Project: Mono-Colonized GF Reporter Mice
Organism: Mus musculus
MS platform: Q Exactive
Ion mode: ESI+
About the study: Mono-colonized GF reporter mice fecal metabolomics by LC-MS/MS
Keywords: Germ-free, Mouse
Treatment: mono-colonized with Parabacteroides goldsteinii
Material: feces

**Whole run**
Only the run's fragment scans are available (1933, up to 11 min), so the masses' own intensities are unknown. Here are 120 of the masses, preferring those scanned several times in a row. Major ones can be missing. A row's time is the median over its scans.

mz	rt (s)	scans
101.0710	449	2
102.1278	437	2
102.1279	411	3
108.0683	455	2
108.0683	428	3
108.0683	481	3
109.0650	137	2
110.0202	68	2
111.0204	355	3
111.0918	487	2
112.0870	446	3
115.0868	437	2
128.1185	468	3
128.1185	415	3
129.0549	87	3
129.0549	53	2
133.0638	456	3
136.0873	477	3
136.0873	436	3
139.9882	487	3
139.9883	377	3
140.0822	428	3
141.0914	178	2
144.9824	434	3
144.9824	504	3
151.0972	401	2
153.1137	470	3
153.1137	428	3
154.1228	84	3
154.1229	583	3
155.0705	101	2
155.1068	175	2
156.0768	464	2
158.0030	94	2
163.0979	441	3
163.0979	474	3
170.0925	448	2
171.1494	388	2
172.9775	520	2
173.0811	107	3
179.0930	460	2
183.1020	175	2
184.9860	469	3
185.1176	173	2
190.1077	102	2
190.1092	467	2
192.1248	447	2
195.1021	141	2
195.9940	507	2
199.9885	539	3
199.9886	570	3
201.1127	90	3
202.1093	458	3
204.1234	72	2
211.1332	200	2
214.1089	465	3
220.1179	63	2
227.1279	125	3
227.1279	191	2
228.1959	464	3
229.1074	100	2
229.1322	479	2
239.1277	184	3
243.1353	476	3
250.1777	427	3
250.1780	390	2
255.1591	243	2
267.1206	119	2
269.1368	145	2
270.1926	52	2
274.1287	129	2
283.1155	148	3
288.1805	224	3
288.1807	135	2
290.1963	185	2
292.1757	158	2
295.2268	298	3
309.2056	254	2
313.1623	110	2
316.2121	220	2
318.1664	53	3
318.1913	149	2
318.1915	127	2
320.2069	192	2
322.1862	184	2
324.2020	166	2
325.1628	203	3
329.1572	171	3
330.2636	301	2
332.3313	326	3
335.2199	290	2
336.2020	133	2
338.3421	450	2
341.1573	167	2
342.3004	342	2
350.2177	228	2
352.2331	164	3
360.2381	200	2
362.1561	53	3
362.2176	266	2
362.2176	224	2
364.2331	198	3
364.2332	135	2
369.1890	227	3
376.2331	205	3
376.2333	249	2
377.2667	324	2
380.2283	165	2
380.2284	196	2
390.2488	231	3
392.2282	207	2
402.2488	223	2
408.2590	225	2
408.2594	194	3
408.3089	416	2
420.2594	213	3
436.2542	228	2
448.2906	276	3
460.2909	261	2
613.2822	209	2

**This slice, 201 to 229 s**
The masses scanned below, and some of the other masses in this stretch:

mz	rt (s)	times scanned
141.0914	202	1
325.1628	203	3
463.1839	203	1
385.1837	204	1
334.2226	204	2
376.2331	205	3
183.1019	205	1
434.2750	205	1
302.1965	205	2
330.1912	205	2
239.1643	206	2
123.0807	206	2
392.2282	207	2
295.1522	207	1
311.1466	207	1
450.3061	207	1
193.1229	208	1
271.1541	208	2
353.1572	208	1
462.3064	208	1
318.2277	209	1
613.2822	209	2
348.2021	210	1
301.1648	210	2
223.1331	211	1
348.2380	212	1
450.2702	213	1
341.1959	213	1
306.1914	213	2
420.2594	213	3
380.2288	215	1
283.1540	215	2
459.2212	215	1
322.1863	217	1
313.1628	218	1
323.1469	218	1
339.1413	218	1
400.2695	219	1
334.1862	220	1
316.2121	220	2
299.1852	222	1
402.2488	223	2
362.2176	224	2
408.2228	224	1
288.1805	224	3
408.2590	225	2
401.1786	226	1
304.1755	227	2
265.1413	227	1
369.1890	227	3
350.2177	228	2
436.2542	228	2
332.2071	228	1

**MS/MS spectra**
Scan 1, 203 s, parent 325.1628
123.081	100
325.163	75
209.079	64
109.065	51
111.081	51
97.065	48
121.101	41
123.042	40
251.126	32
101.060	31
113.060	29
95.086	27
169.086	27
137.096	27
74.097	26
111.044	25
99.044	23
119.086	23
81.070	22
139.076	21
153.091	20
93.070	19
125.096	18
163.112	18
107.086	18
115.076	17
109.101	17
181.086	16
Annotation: Ion formula probably C15H26NaO6+. A better scan would help confirm this.
Peaks: 81.070: C6H9+; 93.070: C7H9+; 95.086: C7H11+; 97.065: C6H9O+; 99.044: C5H7O2+; 101.060: C5H9O2+; 107.086: C8H11+; 109.065: C7H9O+; 109.101: C8H13+; 111.044: C6H7O2+; 111.081: C7H11O+; 113.060: C6H9O2+; 115.076: C6H11O2+; 119.086: C9H11+; 123.042: C5H8NaO2+; 125.096: C8H13O+; 137.096: C9H13O+; 139.076: C8H11O2+; 153.091: C9H13O2+; 163.112: C11H15O+; 169.086: C9H13O3+; 181.086: C10H13O3+; 209.079: C9H14NaO4+; 251.126: C12H20NaO4+ loss of C3H6O2; 325.163: precursor

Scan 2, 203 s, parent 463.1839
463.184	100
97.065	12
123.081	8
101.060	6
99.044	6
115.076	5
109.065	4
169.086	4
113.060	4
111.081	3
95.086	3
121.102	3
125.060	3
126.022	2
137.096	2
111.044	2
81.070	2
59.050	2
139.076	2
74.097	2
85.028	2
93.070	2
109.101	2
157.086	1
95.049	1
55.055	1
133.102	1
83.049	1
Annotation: Likely Diferuloyl putrescine, COc1cc(C=CC(=O)NCCCCNC(=O)C=Cc2ccc(O)c(OC)c2)ccc1O (C24H28N2O6, [M+Na]+). Another ion of the same compound would help confirm this.
Peaks: 55.055: C4H7+; 59.050: C3H7O+; 74.097: C4H12N+; 81.070: C6H9+; 83.049: C5H7O+; 85.028: C4H5O2+; 93.070: C7H9+; 95.049: C6H7O+; 95.086: C7H11+; 97.065: C6H9O+; 99.044: C5H7O2+; 101.060: C5H9O2+; 109.065: C7H9O+; 109.101: C8H13+; 111.044: C6H7O2+; 111.081: C7H11O+; 113.060: C6H9O2+; 115.076: C6H11O2+; 125.060: C7H9O2+ (piece *c1ccc(O)c(OC)c1); 133.102: C10H13+; 137.096: C9H13O+; 139.076: C8H11O2+; 157.086: C8H13O3+; 169.086: C9H13O3+; 463.184: precursor

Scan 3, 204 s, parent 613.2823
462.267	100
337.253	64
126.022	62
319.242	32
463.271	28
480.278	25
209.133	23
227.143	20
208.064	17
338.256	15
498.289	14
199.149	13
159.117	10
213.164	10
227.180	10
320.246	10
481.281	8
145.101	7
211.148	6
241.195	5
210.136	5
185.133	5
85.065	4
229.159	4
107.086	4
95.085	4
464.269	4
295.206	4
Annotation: Composition C26H49N2O10S2+; not identified further.
Peaks: 85.065: C5H9O+; 95.085: C7H11+; 107.086: C8H11+; 126.022: C2H8NO3S+; 145.101: C11H13+; 159.117: C12H15+; 185.133: C14H17+; 199.149: C15H19+; 208.064: C7H14NO4S+; 211.148: C16H19+; 213.164: C16H21+; 227.143: C16H19O+; 227.180: C17H23+; 229.159: C16H21O+; 241.195: C18H25+

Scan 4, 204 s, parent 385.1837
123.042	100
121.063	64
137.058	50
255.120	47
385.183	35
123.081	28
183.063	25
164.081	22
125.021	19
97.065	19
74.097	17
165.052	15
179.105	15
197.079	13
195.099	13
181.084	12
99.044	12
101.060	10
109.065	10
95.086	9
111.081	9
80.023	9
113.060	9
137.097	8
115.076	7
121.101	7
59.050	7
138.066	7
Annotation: Ion C17H30NaO8+, likely [M+Na]+ of C17H30O8; structure open. A better scan would help confirm this.
Peaks: 59.050: C3H7O+; 95.086: C7H11+; 97.065: C6H9O+; 99.044: C5H7O2+; 101.060: C5H9O2+; 109.065: C7H9O+; 111.081: C7H11O+; 113.060: C6H9O2+; 115.076: C6H11O2+; 121.063: C6H10NaO+; 123.042: C5H8NaO2+; 125.021: C4H6NaO3+; 137.058: C6H10NaO2+; 137.097: C9H13O+; 165.052: C7H10NaO3+; 179.105: C9H16NaO2+; 181.084: C8H14NaO3+; 183.063: C7H12NaO4+; 195.099: C9H16NaO3+; 197.079: C8H14NaO4+; 255.120: C11H20NaO5+; 385.183: precursor

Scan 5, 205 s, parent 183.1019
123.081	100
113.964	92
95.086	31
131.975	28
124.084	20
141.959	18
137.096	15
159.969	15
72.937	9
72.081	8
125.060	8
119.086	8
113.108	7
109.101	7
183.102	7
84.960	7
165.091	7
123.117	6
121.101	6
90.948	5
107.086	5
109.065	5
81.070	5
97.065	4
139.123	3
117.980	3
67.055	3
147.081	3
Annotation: Ion C10H15O3+, likely [M+H]+ of C10H14O3; structure open. Some main peaks are unassigned, so the spectrum may be mixed.

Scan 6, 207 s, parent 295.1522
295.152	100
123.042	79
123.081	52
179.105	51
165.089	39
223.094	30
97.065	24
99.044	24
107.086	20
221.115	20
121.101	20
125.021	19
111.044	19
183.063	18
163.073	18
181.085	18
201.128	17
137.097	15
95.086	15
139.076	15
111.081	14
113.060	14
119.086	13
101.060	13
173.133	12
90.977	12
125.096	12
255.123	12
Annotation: Ion formula probably C14H24NaO5+. A better scan would help confirm this.
Peaks: 95.086: C7H11+; 97.065: C6H9O+; 99.044: C5H7O2+; 101.060: C5H9O2+; 107.086: C8H11+; 111.044: C6H7O2+; 111.081: C7H11O+; 113.060: C6H9O2+; 119.086: C9H11+; 123.042: C5H8NaO2+; 125.021: C4H6NaO3+; 125.096: C8H13O+; 137.097: C9H13O+; 139.076: C8H11O2+; 163.073: C8H12NaO2+; 165.089: C8H14NaO2+; 173.133: C13H17+; 179.105: C9H16NaO2+; 181.085: C8H14NaO3+; 183.063: C7H12NaO4+; 201.128: C14H17O+; 221.115: C11H18NaO3+ loss of C3H6O2; 223.094: C10H16NaO4+ loss of C4H8O; 295.152: precursor

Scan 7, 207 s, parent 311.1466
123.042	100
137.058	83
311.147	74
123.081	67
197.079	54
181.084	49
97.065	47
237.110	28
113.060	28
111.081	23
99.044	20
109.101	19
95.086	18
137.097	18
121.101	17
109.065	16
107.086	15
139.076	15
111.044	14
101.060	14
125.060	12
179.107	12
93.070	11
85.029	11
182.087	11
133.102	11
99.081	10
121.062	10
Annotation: Ion formula probably C14H24NaO6+.
Peaks: 85.029: C4H5O2+; 93.070: C7H9+; 95.086: C7H11+; 97.065: C6H9O+; 99.044: C5H7O2+; 99.081: C6H11O+; 101.060: C5H9O2+; 107.086: C8H11+; 109.065: C7H9O+; 109.101: C8H13+; 111.044: C6H7O2+; 111.081: C7H11O+; 113.060: C6H9O2+; 121.062: C6H10NaO+; 123.042: C5H8NaO2+; 125.060: C7H9O2+; 133.102: C10H13+; 137.058: C6H10NaO2+; 137.097: C9H13O+; 139.076: C8H11O2+; 179.107: C11H15O2+; 181.084: C8H14NaO3+; 197.079: C8H14NaO4+; 237.110: C11H18NaO4+ loss of C3H6O2; 311.147: precursor

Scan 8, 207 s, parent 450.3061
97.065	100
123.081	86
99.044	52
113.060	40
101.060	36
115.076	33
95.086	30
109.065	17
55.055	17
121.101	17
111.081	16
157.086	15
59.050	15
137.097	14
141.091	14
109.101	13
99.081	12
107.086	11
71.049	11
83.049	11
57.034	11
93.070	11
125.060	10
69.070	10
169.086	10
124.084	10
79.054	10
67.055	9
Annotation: Tentative formulas, best first: C22H44NO8+ 0.84. Under C22H44NO8+: fragments: 169.086 C9H13O3+, 157.086 C8H13O3+, 141.091 C8H13O2+, 137.097 C9H13O+, 125.060 C7H9O2+, 115.076 C6H11O2+, 113.060 C6H9O2+, 111.081 C7H11O+, 109.101 C8H13+, 109.065 C7H9O+, 107.086 C8H11+, 101.060 C5H9O2+, 99.081 C6H11O+, 99.044 C5H7O2+, 97.065 C6H9O+, 95.086 C7H11+, 93.070 C7H9+, 83.049 C5H7O+, 79.054 C6H7+, 71.049 C4H7O+, 69.070 C5H9+, 67.055 C5H7+, 59.050 C3H7O+, 57.034 C3H5O+, 55.055 C4H7+. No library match.

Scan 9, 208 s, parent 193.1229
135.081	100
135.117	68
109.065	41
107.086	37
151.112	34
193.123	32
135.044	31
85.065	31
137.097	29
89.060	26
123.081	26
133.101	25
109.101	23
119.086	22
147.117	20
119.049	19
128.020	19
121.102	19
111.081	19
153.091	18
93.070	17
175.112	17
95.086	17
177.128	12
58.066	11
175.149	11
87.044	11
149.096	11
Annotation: Ion C12H17O2+, likely [M+H]+ of C12H16O2; structure open.
Peaks: 85.065: C5H9O+; 87.044: C4H7O2+; 93.070: C7H9+; 95.086: C7H11+ loss of C5H6O2; 107.086: C8H11+ loss of C4H6O2; 109.065: C7H9O+ loss of C5H8O; 109.101: C8H13+ loss of C4H4O2; 111.081: C7H11O+ loss of C5H6O; 119.049: C8H7O+ loss of C4H10O; 119.086: C9H11+ loss of C3H6O2; 133.101: C10H13+ loss of C2H4O2; 135.044: C8H7O2+ loss of C4H10; 135.081: C9H11O+ loss of C3H6O; 135.117: C10H15+ loss of C2H2O2; 137.097: C9H13O+ loss of C3H4O; 147.117: C11H15+ loss of CH2O2; 149.096: C10H13O+ loss of C2H4O; 151.112: C10H15O+ loss of C2H2O; 153.091: C9H13O2+ loss of C3H4; 175.112: C12H15O+ loss of H2O; 193.123: precursor

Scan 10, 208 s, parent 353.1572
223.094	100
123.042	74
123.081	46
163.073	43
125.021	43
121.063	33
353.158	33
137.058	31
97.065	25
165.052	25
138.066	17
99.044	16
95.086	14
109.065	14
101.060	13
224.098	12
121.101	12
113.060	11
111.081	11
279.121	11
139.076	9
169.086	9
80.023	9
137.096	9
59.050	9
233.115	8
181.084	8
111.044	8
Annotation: Ion C16H26NaO7+, likely [M+Na]+ of C16H26O7; structure open.
Peaks: 59.050: C3H7O+; 95.086: C7H11+; 97.065: C6H9O+; 99.044: C5H7O2+; 101.060: C5H9O2+; 109.065: C7H9O+; 111.044: C6H7O2+; 111.081: C7H11O+; 113.060: C6H9O2+; 121.063: C6H10NaO+; 123.042: C5H8NaO2+; 125.021: C4H6NaO3+; 137.058: C6H10NaO2+; 137.096: C9H13O+; 139.076: C8H11O2+; 163.073: C8H12NaO2+; 165.052: C7H10NaO3+; 169.086: C9H13O3+; 181.084: C8H14NaO3+; 223.094: C10H16NaO4+; 233.115: C12H18NaO3+; 279.121: C13H20NaO5+ loss of C3H6O2; 353.158: precursor

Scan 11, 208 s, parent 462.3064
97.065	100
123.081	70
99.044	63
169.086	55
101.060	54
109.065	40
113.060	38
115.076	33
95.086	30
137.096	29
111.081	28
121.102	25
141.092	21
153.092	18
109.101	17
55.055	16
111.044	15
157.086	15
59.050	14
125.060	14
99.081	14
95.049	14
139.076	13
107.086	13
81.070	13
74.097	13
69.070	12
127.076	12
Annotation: Ion formula probably C23H44NO8+.
Peaks: 55.055: C4H7+; 59.050: C3H7O+; 69.070: C5H9+; 81.070: C6H9+; 95.049: C6H7O+; 95.086: C7H11+; 97.065: C6H9O+; 99.044: C5H7O2+; 99.081: C6H11O+; 101.060: C5H9O2+; 107.086: C8H11+; 109.065: C7H9O+; 109.101: C8H13+; 111.044: C6H7O2+; 111.081: C7H11O+; 113.060: C6H9O2+; 115.076: C6H11O2+; 125.060: C7H9O2+; 127.076: C7H11O2+; 137.096: C9H13O+; 139.076: C8H11O2+; 141.092: C8H13O2+; 153.092: C9H13O2+; 157.086: C8H13O3+; 169.086: C9H13O3+

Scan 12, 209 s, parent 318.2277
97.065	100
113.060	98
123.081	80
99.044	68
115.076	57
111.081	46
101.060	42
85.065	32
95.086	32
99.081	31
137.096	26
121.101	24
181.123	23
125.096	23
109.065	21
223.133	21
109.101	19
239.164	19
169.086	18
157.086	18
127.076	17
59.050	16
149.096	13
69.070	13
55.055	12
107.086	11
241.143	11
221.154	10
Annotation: Ion formula probably C16H32NO5+.
Peaks: 55.055: C4H7+; 59.050: C3H7O+; 69.070: C5H9+; 85.065: C5H9O+; 95.086: C7H11+; 97.065: C6H9O+; 99.044: C5H7O2+; 99.081: C6H11O+; 101.060: C5H9O2+; 107.086: C8H11+; 109.065: C7H9O+; 109.101: C8H13+; 111.081: C7H11O+; 113.060: C6H9O2+; 115.076: C6H11O2+; 125.096: C8H13O+; 127.076: C7H11O2+; 137.096: C9H13O+; 149.096: C10H13O+; 157.086: C8H13O3+; 169.086: C9H13O3+; 221.154: C14H21O2+; 223.133: C13H19O3+; 239.164: C14H23O3+; 241.143: C13H21O4+

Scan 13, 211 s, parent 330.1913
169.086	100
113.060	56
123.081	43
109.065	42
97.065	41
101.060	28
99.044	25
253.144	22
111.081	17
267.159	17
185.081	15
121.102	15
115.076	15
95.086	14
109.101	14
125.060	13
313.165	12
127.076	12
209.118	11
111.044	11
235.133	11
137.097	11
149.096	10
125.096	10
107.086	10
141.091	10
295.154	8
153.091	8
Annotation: Composition C16H28NO6+; not identified further.
Peaks: 95.086: C7H11+; 97.065: C6H9O+; 99.044: C5H7O2+; 101.060: C5H9O2+; 107.086: C8H11+; 109.065: C7H9O+; 109.101: C8H13+; 111.044: C6H7O2+; 111.081: C7H11O+; 113.060: C6H9O2+; 115.076: C6H11O2+; 125.060: C7H9O2+; 125.096: C8H13O+; 127.076: C7H11O2+; 137.097: C9H13O+; 141.091: C8H13O2+; 149.096: C10H13O+; 153.091: C9H13O2+; 169.086: C9H13O3+; 185.081: C9H13O4+; 209.118: C12H17O3+; 235.133: C14H19O3+; 253.144: C14H21O4+ loss of C2H7NO2; 267.159: C15H23O4+ loss of CH5NO2; 295.154: C16H23O5+ loss of H2O + NH3; 313.165: C16H25O6+ loss of NH3

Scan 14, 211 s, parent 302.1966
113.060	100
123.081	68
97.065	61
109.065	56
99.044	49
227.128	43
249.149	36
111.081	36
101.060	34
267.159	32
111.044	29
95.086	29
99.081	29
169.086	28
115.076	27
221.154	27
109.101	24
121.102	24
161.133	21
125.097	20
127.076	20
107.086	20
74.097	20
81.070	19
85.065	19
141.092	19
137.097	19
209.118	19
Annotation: Composition C15H28NO5+; not identified further.
Peaks: 81.070: C6H9+; 85.065: C5H9O+; 95.086: C7H11+; 97.065: C6H9O+; 99.044: C5H7O2+; 99.081: C6H11O+; 101.060: C5H9O2+; 107.086: C8H11+; 109.065: C7H9O+; 109.101: C8H13+; 111.044: C6H7O2+; 111.081: C7H11O+; 113.060: C6H9O2+; 115.076: C6H11O2+; 125.097: C8H13O+; 127.076: C7H11O2+; 137.097: C9H13O+; 141.092: C8H13O2+; 161.133: C12H17+; 169.086: C9H13O3+; 209.118: C12H17O3+; 221.154: C14H21O2+; 227.128: C12H19O4+ loss of C3H9NO; 249.149: C15H21O3+ loss of 2 H2O + NH3; 267.159: C15H23O4+ loss of H2O + NH3

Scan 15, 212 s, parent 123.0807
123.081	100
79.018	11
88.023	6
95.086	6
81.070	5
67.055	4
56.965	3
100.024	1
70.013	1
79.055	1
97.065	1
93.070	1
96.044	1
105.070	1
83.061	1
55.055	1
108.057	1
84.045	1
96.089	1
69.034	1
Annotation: Ion C8H11O+, likely [M+H]+ of C8H10O; structure open.
Peaks: 55.055: C4H7+ loss of C4H4O; 67.055: C5H7+ loss of C3H4O; 69.034: C4H5O+ loss of C4H6; 79.018: C5H3O+ loss of C3H8; 79.055: C6H7+ loss of C2H4O; 81.070: C6H9+ loss of C2H2O; 93.070: C7H9+ loss of CH2O; 95.086: C7H11+ loss of CO; 97.065: C6H9O+ loss of C2H2; 105.070: C8H9+ loss of H2O

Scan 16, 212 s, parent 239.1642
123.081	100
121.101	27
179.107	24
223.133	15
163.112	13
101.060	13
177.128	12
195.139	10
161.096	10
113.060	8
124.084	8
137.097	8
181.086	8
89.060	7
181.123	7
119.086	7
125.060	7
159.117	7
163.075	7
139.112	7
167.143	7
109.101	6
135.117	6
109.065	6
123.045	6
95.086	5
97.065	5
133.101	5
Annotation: Ion C14H23O3+, likely [M+H]+ of C14H22O3; structure open.
Peaks: 95.086: C7H11+; 97.065: C6H9O+; 101.060: C5H9O2+; 109.065: C7H9O+; 109.101: C8H13+; 113.060: C6H9O2+; 119.086: C9H11+; 123.045: C7H7O2+; 125.060: C7H9O2+; 133.101: C10H13+; 135.117: C10H15+; 137.097: C9H13O+; 139.112: C9H15O+; 159.117: C12H15+; 161.096: C11H13O+; 163.112: C11H15O+ loss of C3H8O2; 167.143: C11H19O+ loss of C3H4O2; 177.128: C12H17O+ loss of C2H6O2; 179.107: C11H15O2+ loss of C3H8O; 181.086: C10H13O3+ loss of C4H10; 181.123: C11H17O2+ loss of C3H6O; 195.139: C12H19O2+ loss of C2H4O; 223.133: C13H19O3+ loss of CH4

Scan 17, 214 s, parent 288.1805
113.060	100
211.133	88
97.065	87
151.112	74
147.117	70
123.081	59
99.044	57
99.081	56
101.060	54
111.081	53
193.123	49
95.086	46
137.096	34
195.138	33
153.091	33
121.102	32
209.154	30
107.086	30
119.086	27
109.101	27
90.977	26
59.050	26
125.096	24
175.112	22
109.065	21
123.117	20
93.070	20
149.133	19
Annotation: Composition C14H26NO5+; not identified further. A better scan would help confirm this.
Peaks: 59.050: C3H7O+; 93.070: C7H9+; 95.086: C7H11+; 97.065: C6H9O+; 99.044: C5H7O2+; 99.081: C6H11O+; 101.060: C5H9O2+; 107.086: C8H11+; 109.065: C7H9O+; 109.101: C8H13+; 111.081: C7H11O+; 113.060: C6H9O2+; 119.086: C9H11+; 123.117: C9H15+; 125.096: C8H13O+; 137.096: C9H13O+; 147.117: C11H15+; 149.133: C11H17+; 151.112: C10H15O+; 153.091: C9H13O2+; 175.112: C12H15O+; 193.123: C12H17O2+; 195.138: C12H19O2+ loss of C2H7NO3; 209.154: C13H21O2+ loss of CH5NO3; 211.133: C12H19O3+ loss of C2H7NO2

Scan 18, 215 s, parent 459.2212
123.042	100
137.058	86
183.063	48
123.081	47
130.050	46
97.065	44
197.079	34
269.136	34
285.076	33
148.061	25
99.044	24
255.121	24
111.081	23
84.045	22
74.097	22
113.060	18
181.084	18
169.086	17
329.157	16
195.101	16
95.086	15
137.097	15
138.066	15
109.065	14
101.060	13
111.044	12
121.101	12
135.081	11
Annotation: Ion C20H36NaO10+, likely [M+Na]+ of C20H36O10; structure open. Another ion of the same compound would help confirm this.
Peaks: 95.086: C7H11+; 97.065: C6H9O+; 99.044: C5H7O2+; 101.060: C5H9O2+; 109.065: C7H9O+; 111.044: C6H7O2+; 111.081: C7H11O+; 113.060: C6H9O2+; 123.042: C5H8NaO2+; 135.081: C9H11O+; 137.058: C6H10NaO2+; 137.097: C9H13O+; 169.086: C9H13O3+; 181.084: C8H14NaO3+; 183.063: C7H12NaO4+; 197.079: C8H14NaO4+; 255.121: C11H20NaO5+; 269.136: C12H22NaO5+; 329.157: C14H26NaO7+

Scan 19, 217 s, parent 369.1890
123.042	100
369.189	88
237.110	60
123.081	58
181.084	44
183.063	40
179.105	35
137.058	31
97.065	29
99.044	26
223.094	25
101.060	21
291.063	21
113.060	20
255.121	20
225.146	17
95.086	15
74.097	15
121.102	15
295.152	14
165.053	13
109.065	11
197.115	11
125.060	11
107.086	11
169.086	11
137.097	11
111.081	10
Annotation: Ion C17H30NaO7+, likely [M+Na]+ of C17H30O7; structure open. A better scan would help confirm this.
Peaks: 95.086: C7H11+; 97.065: C6H9O+; 99.044: C5H7O2+; 101.060: C5H9O2+; 107.086: C8H11+; 109.065: C7H9O+; 111.081: C7H11O+; 113.060: C6H9O2+; 123.042: C5H8NaO2+; 125.060: C7H9O2+; 137.058: C6H10NaO2+; 137.097: C9H13O+; 165.053: C7H10NaO3+; 169.086: C9H13O3+; 179.105: C9H16NaO2+; 181.084: C8H14NaO3+; 183.063: C7H12NaO4+; 197.115: C9H18NaO3+; 223.094: C10H16NaO4+; 225.146: C11H22NaO3+; 237.110: C11H18NaO4+; 255.121: C11H20NaO5+; 295.152: C14H24NaO5+ loss of C3H6O2; 369.189: precursor

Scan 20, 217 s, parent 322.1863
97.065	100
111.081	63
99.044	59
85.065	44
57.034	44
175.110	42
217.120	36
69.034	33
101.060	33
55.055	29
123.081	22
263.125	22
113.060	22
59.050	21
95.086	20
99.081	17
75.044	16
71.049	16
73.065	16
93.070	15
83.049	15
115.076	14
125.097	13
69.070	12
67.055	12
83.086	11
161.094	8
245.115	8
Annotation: Ion C14H28NO7+, likely [M+NH4]+ of C14H24O7; structure open.
Peaks: 55.055: C4H7+; 57.034: C3H5O+; 59.050: C3H7O+; 67.055: C5H7+; 69.034: C4H5O+; 69.070: C5H9+; 71.049: C4H7O+; 73.065: C4H9O+; 75.044: C3H7O2+; 83.049: C5H7O+; 83.086: C6H11+; 85.065: C5H9O+; 93.070: C7H9+; 95.086: C7H11+; 97.065: C6H9O+; 99.044: C5H7O2+; 99.081: C6H11O+; 101.060: C5H9O2+; 111.081: C7H11O+; 113.060: C6H9O2+; 115.076: C6H11O2+; 125.097: C8H13O+

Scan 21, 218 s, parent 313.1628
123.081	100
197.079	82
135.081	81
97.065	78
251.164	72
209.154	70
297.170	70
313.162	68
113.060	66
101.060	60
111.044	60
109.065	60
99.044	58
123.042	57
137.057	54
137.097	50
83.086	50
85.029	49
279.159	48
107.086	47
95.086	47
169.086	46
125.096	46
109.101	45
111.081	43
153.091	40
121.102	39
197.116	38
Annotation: Ion C14H26NaO6+, likely [M+Na]+ of C14H26O6; structure open. Another ion of the same compound would help confirm this.
Peaks: 83.086: C6H11+; 85.029: C4H5O2+; 95.086: C7H11+; 97.065: C6H9O+; 99.044: C5H7O2+; 101.060: C5H9O2+; 107.086: C8H11+; 109.065: C7H9O+; 109.101: C8H13+; 111.044: C6H7O2+; 111.081: C7H11O+; 113.060: C6H9O2+; 123.042: C5H8NaO2+; 125.096: C8H13O+; 135.081: C9H11O+; 137.057: C6H10NaO2+; 137.097: C9H13O+; 153.091: C9H13O2+; 169.086: C9H13O3+; 197.079: C8H14NaO4+; 209.154: C13H21O2+; 313.162: precursor

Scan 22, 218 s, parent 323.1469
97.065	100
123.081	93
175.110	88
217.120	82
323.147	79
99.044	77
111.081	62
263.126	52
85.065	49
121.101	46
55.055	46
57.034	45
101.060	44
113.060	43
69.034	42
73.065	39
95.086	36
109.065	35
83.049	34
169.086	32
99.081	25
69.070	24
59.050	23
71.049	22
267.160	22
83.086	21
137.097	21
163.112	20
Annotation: Ion C15H24NaO6+, likely [M+Na]+ of C15H24O6; structure open. Another ion of the same compound would help confirm this.
Peaks: 55.055: C4H7+; 57.034: C3H5O+; 59.050: C3H7O+; 69.034: C4H5O+; 69.070: C5H9+; 71.049: C4H7O+; 73.065: C4H9O+; 83.049: C5H7O+; 83.086: C6H11+; 85.065: C5H9O+; 95.086: C7H11+; 97.065: C6H9O+; 99.044: C5H7O2+; 99.081: C6H11O+; 101.060: C5H9O2+; 109.065: C7H9O+; 111.081: C7H11O+; 113.060: C6H9O2+; 137.097: C9H13O+; 163.112: C11H15O+; 169.086: C9H13O3+; 175.110: C10H16NaO+; 217.120: C12H18NaO2+; 263.126: C13H20NaO4+ loss of C2H4O2; 323.147: precursor

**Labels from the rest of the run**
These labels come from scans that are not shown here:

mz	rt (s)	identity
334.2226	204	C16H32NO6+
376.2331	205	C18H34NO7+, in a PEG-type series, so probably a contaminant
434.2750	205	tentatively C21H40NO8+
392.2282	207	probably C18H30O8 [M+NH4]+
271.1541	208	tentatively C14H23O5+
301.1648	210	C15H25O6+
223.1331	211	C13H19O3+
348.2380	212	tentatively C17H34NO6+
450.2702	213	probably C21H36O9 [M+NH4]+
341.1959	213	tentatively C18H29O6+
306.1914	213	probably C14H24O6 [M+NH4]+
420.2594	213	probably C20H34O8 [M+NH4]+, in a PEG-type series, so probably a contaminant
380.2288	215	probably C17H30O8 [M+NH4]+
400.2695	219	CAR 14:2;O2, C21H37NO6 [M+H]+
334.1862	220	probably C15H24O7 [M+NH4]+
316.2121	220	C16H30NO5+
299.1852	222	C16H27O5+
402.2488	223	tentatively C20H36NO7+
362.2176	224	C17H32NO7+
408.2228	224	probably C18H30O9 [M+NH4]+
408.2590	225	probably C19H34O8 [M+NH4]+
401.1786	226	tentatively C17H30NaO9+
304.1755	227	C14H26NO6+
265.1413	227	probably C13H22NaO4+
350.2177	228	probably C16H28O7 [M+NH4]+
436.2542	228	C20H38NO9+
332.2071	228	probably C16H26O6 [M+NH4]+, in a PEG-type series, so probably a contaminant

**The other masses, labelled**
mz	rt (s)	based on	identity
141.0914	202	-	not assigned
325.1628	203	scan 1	tentatively C15H26NaO6+
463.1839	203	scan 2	likely Diferuloyl putrescine, C24H28N2O6 [M+Na]+
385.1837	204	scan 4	probably C17H30O8 [M+Na]+
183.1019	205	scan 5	probably C10H14O3 [M+H]+ (the spectrum may be mixed)
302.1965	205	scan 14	C15H28NO5+, in a PEG-type series, so probably a contaminant
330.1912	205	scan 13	C16H28NO6+
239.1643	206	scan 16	probably C14H22O3 [M+H]+
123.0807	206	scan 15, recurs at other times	probably C8H10O [M+H]+ (perhaps background, or a peak's tail)
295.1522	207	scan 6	tentatively C14H24NaO5+
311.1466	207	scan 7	tentatively C14H24NaO6+
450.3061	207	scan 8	not assigned
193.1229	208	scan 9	probably C12H16O2 [M+H]+
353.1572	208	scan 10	probably C16H26O7 [M+Na]+
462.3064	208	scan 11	tentatively C23H44NO8+
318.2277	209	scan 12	tentatively C16H32NO5+
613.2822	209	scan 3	C26H49N2O10S2+
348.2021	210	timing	probably [M+NH4]+ of the molecule that gives 353.1572 (C16H26O7)
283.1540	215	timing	probably [M+H-H2O]+ of the molecule that gives 323.1469 (C15H24O6)
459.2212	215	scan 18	probably C20H36O10 [M+Na]+
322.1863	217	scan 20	probably C14H24O7 [M+NH4]+
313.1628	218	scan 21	probably C14H26O6 [M+Na]+
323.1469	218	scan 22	probably C15H24O6 [M+Na]+
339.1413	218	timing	probably [M+Na]+ of the molecule that gives 334.1862 (C15H24O7)
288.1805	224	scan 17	probably C14H26NO5+, in a PEG-type series, so probably a contaminant
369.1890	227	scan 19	probably C17H30O7 [M+Na]+

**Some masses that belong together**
- At 208 s, 2 masses probably come from one molecule, C16H26O7: 353.1572 [M+Na]+ and 348.2021 [M+NH4]+.
- At 218 s, 2 masses probably come from one molecule, C15H24O6: 323.1469 [M+Na]+ and 283.1540 [M+H-H2O]+.
- At 220 s, 2 masses probably come from one molecule, C15H24O7: 334.1862 [M+NH4]+ and 339.1413 [M+Na]+.